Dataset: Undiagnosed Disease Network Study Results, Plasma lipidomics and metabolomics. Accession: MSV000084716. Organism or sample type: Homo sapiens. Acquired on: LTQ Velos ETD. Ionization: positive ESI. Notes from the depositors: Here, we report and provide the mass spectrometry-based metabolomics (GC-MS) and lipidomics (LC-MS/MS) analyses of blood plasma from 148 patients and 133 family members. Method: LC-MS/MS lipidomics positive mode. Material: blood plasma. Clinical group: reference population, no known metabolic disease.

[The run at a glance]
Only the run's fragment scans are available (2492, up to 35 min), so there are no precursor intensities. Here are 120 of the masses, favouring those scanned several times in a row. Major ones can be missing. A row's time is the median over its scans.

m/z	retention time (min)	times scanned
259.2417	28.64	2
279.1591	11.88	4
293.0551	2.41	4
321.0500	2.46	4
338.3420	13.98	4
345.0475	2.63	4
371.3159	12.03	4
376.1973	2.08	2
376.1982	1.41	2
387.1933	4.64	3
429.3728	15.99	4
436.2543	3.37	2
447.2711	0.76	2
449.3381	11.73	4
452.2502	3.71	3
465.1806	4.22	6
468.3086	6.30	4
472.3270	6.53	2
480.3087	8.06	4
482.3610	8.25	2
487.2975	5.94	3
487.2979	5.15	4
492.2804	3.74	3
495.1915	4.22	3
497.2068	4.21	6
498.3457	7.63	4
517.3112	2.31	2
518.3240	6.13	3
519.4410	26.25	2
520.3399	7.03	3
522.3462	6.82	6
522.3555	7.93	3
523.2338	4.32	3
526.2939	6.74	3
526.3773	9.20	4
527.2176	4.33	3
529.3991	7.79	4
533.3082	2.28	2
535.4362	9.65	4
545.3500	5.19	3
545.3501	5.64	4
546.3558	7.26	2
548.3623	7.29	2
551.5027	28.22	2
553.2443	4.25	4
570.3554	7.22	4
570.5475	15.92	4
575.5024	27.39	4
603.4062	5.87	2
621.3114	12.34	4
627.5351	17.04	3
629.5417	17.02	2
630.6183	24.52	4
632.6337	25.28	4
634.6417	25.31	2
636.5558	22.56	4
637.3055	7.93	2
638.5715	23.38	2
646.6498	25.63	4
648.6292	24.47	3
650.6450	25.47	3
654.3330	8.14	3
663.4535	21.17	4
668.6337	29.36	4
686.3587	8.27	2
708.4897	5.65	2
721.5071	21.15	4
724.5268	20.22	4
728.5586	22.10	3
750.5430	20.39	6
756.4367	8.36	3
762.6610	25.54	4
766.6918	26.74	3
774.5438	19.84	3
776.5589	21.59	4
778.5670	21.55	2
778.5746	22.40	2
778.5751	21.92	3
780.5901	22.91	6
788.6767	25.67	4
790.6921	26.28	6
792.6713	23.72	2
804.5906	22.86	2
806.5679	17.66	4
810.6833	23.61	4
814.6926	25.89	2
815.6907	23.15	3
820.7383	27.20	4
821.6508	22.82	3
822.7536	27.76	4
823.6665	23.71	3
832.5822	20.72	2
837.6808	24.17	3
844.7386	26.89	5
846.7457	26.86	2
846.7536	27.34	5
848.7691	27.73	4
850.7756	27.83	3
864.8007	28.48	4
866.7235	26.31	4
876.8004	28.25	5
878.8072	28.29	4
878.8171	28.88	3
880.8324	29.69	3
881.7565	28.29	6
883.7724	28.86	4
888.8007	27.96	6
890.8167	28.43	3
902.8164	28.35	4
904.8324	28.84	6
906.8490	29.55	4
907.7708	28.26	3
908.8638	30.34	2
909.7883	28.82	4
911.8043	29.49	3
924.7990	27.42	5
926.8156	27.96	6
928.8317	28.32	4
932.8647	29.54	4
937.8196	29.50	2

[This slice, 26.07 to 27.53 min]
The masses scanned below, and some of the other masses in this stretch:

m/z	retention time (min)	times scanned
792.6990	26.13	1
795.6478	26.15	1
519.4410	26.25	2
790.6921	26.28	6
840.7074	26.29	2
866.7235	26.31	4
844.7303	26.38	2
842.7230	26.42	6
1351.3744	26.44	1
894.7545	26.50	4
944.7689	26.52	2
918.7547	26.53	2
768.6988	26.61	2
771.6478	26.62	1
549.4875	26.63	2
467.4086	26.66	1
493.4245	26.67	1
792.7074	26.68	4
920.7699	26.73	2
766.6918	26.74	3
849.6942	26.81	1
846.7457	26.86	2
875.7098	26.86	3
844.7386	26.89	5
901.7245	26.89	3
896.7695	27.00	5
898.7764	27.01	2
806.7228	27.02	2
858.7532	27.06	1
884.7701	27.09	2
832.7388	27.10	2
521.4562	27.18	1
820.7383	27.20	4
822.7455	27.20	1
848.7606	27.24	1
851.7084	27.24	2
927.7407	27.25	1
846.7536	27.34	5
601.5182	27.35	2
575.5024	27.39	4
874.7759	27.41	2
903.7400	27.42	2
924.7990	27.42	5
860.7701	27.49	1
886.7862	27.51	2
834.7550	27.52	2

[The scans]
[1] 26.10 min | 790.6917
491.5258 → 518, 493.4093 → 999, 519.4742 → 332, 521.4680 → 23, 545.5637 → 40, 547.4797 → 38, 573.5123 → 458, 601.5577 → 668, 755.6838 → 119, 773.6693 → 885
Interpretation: Ion formula probably C49H92NO6+. Estimated probability 0.82. Likely class: Glycerolipids.
Peaks: 545.5637 C38H73O+; 573.5123 C37H67NO3+•; 601.5577 C40H73O3+ (loss of C9H19NO3); 773.6693 C49H89O6+ (loss of NH3)

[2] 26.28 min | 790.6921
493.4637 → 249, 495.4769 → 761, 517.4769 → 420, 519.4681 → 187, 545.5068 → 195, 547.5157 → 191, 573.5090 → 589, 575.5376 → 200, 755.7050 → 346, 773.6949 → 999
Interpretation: Ion formula probably C49H92NO6+.

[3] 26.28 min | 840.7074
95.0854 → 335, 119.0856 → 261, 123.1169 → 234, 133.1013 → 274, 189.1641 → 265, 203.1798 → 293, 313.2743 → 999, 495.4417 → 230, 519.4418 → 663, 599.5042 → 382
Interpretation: [M+NH4]+ of TG 50:6, C53H90O6 (rule-based lipid annotation).
Peaks: 95.0854 C7H11+; 119.0856 C9H11+; 123.1169 C9H15+; 133.1013 C10H13+; 189.1641 C14H21+; 203.1798 C15H23+; 313.2743 C19H37O3+; 495.4417 C31H59O4+; 519.4418 C33H59O4+; 599.5042 C39H67O4+

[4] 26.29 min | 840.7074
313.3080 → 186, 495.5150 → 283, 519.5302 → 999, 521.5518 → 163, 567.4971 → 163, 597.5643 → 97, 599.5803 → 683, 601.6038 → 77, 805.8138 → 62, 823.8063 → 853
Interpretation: Ion formula probably C53H94NO6+.

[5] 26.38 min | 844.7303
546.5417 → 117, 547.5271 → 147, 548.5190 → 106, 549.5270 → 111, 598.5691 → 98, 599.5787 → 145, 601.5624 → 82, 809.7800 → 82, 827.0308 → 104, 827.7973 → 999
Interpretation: Ion formula C53H96NO6+; adduct and structure open. The selected precursor is its M+2 isotope peak.

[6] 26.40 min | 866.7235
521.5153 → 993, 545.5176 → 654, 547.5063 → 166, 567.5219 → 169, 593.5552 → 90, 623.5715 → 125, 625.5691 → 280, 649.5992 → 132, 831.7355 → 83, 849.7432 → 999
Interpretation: Ion formula probably C55H96NO6+. Estimated probability 0.79.
Peaks: 545.5176 C36H67NO2+•

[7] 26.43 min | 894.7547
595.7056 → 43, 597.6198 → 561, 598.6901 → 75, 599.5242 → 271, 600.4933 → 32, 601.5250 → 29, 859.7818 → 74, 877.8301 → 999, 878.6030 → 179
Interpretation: Ion formula probably C57H100NO6+. Much of the strong signal is not assigned to this ion.

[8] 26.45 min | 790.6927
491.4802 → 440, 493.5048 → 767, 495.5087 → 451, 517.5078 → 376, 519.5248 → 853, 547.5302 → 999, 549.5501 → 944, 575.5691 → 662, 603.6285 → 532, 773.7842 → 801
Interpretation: Ion formula probably C49H92NO6+.

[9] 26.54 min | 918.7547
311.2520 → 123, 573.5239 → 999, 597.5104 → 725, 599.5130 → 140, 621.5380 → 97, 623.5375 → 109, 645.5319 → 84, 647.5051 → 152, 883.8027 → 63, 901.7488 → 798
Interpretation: Ion formula probably C59H100NO6+. Estimated probability 0.84.
Peaks: 573.5239 C38H69O3+; 597.5104 C36H69O6+; 647.5051 C43H67O4+; 901.7488 C59H99NO5+•

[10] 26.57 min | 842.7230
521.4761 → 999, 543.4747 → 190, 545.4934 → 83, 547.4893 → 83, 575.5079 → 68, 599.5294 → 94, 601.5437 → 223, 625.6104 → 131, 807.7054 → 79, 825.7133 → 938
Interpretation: Ion formula probably C53H96NO6+.

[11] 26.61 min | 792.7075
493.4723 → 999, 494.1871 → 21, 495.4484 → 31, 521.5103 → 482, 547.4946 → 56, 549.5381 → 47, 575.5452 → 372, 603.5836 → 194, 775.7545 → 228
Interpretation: Ion formula probably C49H94NO6+.

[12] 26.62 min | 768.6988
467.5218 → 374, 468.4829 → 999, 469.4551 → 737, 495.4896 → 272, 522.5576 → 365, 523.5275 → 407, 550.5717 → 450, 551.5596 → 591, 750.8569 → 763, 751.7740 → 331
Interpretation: Ion formula probably C47H92NO6+. The selected precursor is its M+2 isotope peak.

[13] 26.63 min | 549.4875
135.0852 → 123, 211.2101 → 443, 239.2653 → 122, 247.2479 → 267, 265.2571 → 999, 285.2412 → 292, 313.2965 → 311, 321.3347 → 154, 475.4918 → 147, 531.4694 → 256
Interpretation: Ion formula probably C35H65O4+.

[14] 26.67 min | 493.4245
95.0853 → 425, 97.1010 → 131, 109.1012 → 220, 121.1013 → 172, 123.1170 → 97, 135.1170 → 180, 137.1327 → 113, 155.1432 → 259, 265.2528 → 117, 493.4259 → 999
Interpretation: Ion formula C31H57O4+; adduct and structure open. Possibly formed in the source. Estimated probability 0.98.
Peaks: 95.0853 C7H11+; 97.1010 C7H13+; 109.1012 C8H13+; 121.1013 C9H13+; 123.1170 C9H15+; 135.1170 C10H15+; 137.1327 C10H17+; 155.1432 C10H19O+; 265.2528 C18H33O+; 493.4259 precursor

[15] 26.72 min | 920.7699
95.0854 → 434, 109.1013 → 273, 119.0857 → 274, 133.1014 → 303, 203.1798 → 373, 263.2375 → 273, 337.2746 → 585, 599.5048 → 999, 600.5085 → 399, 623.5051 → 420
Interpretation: [M+NH4]+ of TG 56:8, C59H98O6 (rule-based lipid annotation).
Peaks: 95.0854 C7H11+; 109.1013 C8H13+; 119.0857 C9H11+; 133.1014 C10H13+; 203.1798 C15H23+; 263.2375 C18H31O+; 337.2746 C21H37O3+; 599.5048 C39H67O4+; 623.5051 C41H67O4+

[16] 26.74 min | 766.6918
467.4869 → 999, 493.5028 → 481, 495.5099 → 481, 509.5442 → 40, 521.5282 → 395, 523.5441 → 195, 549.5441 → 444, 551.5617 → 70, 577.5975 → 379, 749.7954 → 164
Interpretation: Ion formula C47H92NO6+; adduct and structure open. This scan alone may not settle the call.

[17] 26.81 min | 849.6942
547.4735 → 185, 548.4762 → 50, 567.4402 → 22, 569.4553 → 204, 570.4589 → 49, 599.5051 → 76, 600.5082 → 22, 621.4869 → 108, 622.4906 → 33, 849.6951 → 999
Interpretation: Ion formula probably C53H94NaO6+.
Peaks: 547.4735 C35H63O4+; 599.5051 C39H67O4+; 621.4869 C39H66NaO4+; 849.6951 precursor

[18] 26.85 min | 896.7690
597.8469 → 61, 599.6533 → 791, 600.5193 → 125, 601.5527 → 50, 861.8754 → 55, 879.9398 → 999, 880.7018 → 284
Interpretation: Ion formula probably C57H102NO6+. This scan alone may not settle the call. Much of the strong signal is not assigned to this ion.

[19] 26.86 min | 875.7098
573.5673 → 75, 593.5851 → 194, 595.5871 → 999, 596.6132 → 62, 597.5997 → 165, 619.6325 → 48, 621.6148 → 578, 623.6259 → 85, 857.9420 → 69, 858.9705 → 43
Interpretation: Ion formula C55H96NaO6+; adduct and structure open. This scan alone may not settle the call.

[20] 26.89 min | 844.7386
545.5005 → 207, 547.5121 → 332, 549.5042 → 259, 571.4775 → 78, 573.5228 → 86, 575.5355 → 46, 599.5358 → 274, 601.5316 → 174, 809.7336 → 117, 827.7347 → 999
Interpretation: Ion formula probably C53H98NO6+. Estimated probability 0.68.
Peaks: 573.5228 C38H69O3+; 827.7347 C53H97NO5+•

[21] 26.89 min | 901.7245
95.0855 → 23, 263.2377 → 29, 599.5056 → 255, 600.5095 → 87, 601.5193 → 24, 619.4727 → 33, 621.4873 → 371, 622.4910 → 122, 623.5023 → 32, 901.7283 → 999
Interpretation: Ion formula probably C57H98NaO6+.
Peaks: 95.0855 C7H11+; 263.2377 C18H31O+; 599.5056 C39H67O4+; 901.7283 precursor

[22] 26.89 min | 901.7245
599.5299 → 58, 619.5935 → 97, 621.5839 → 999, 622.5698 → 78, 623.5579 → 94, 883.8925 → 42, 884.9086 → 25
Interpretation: Ion formula probably C57H98NaO6+.
Peaks: 621.5839 C40H77O4+; 623.5579 C37H76NaO5+

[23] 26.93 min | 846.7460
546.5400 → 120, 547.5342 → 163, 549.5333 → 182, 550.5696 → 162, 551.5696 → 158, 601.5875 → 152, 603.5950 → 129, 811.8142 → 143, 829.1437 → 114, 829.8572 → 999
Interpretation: Ion formula probably C53H98NO6+. The selected precursor is its M+2 isotope peak.

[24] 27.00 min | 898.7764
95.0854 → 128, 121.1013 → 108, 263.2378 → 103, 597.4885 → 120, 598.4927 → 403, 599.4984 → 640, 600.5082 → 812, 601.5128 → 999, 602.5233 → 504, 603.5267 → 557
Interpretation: Ion formula C57H102NO6+; adduct and structure open. The selected precursor is its M+2 isotope peak.

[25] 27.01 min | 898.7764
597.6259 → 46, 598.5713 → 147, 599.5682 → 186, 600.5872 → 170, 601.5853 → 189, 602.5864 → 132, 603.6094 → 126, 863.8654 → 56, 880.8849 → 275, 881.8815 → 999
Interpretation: Ion formula probably C57H102NO6+. The selected precursor is its M+2 isotope peak.

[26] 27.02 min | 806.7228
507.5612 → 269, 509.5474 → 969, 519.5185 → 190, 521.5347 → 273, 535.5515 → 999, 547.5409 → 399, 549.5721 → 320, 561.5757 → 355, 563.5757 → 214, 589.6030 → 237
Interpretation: Ion formula probably C50H96NO6+.

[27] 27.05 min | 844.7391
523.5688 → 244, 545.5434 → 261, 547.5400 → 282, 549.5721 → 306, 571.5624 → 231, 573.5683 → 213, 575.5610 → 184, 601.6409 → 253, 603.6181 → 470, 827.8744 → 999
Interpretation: Ion formula probably C53H98NO6+.

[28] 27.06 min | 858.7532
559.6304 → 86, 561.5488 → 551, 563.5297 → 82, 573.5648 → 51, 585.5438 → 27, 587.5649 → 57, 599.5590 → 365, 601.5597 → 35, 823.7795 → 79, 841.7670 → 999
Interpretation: Ion formula probably C54H100NO6+. Much of the strong signal is not assigned to this ion.

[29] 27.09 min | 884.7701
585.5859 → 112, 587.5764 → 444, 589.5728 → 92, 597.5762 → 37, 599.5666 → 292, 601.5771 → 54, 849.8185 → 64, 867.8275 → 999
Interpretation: Ion formula probably C56H102NO6+. Much of the strong signal is not assigned to this ion.

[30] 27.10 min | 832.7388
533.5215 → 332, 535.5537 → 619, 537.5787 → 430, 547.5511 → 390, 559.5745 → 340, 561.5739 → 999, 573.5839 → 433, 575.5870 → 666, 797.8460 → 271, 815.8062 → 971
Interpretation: Ion formula probably C52H98NO6+.

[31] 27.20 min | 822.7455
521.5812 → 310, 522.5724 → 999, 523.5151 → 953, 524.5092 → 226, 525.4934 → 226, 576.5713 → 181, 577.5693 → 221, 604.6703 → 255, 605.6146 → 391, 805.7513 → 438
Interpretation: Ion formula probably C51H98NO6+. The selected precursor is its M+2 isotope peak.

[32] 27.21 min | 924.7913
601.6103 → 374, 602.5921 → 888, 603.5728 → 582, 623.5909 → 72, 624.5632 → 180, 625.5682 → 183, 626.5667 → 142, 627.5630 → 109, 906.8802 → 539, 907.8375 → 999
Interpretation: Ion formula C59H104NO6+; adduct and structure open. The selected precursor is its M+2 isotope peak.

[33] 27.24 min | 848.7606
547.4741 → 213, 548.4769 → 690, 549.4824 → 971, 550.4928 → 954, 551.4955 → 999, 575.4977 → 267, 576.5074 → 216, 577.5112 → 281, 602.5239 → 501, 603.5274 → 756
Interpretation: Ion formula C53H100NO6+; adduct and structure open. The selected precursor is its M+2 isotope peak.

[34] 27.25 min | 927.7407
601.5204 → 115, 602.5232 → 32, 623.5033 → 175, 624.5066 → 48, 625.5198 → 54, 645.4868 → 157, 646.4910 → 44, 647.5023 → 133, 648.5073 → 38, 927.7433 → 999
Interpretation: Ion formula probably C59H100NaO6+.
Peaks: 601.5204 C39H69O4+; 927.7433 precursor

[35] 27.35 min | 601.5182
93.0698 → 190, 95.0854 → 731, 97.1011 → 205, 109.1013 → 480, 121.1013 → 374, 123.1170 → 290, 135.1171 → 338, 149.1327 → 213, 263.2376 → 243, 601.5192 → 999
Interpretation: Ion formula probably C39H69O4+. Estimated probability 0.85.
Peaks: 93.0698 C7H9+; 95.0854 C7H11+; 97.1011 C7H13+; 109.1013 C8H13+; 121.1013 C9H13+; 123.1170 C9H15+; 135.1171 C10H15+; 149.1327 C11H17+; 263.2376 C18H31O+; 601.5192 precursor

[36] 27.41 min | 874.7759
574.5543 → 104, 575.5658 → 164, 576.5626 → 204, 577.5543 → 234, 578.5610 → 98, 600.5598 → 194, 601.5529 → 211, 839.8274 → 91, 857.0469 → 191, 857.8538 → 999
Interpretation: Ion formula probably C55H102NO6+. The selected precursor is its M+2 isotope peak.

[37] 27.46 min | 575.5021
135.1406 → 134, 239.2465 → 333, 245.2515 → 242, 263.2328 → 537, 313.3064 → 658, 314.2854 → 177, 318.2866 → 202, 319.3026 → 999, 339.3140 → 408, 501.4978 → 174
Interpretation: Ion formula C37H67O4+; adduct and structure open. This scan alone may not settle the call.

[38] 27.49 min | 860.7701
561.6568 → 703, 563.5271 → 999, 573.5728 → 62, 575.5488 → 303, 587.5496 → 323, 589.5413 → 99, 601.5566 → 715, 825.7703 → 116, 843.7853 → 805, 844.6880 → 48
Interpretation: Ion formula probably C54H102NO6+. This scan alone may not settle the call. Estimated probability 0.72.
Peaks: 589.5413 C35H73O6+; 601.5566 C40H73O3+

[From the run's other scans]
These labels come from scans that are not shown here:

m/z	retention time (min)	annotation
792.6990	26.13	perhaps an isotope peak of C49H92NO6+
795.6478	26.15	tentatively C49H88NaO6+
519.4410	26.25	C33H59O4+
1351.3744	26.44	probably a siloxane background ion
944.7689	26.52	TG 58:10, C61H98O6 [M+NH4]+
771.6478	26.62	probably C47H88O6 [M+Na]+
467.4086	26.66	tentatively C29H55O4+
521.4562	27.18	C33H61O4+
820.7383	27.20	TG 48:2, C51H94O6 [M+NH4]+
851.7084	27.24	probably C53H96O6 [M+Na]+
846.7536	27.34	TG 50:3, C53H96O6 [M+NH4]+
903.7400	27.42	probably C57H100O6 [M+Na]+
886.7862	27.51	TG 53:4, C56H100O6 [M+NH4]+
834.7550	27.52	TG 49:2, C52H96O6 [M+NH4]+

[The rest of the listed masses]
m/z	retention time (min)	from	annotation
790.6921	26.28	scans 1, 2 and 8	tentatively C49H92NO6+
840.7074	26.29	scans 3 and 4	TG 50:6, C53H90O6 [M+NH4]+
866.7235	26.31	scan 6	tentatively C55H96NO6+
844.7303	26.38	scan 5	perhaps an isotope peak of C53H96NO6+
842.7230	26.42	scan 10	tentatively C53H96NO6+
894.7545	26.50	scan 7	tentatively C57H100NO6+ (the spectrum may be mixed)
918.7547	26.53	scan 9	tentatively C59H100NO6+
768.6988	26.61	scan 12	perhaps an isotope peak of C47H92NO6+
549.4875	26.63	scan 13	tentatively C35H65O4+
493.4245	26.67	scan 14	C31H57O4+
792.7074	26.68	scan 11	tentatively C49H94NO6+
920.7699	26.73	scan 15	TG 56:8, C59H98O6 [M+NH4]+
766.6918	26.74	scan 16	probably C47H92NO6+
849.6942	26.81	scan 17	tentatively C53H94NaO6+
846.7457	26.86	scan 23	perhaps an isotope peak of C53H98NO6+
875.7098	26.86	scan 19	probably C55H96NaO6+
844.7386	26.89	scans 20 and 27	tentatively C53H98NO6+
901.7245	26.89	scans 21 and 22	tentatively C57H98NaO6+
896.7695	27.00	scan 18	tentatively C57H102NO6+ (the spectrum may be mixed)
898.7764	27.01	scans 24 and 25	perhaps an isotope peak of C57H102NO6+
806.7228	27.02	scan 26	tentatively C50H96NO6+
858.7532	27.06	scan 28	tentatively C54H100NO6+ (the spectrum may be mixed)
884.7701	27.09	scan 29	tentatively C56H102NO6+ (the spectrum may be mixed)
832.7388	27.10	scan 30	tentatively C52H98NO6+
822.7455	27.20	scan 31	perhaps an isotope peak of C51H98NO6+
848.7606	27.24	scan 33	perhaps an isotope peak of C53H100NO6+
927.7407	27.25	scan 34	tentatively C59H100NaO6+
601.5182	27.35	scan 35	tentatively C39H69O4+
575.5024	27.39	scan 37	probably C37H67O4+
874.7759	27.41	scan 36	perhaps an isotope peak of C55H102NO6+
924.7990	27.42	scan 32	perhaps an isotope peak of C59H104NO6+
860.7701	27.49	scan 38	tentatively C54H102NO6+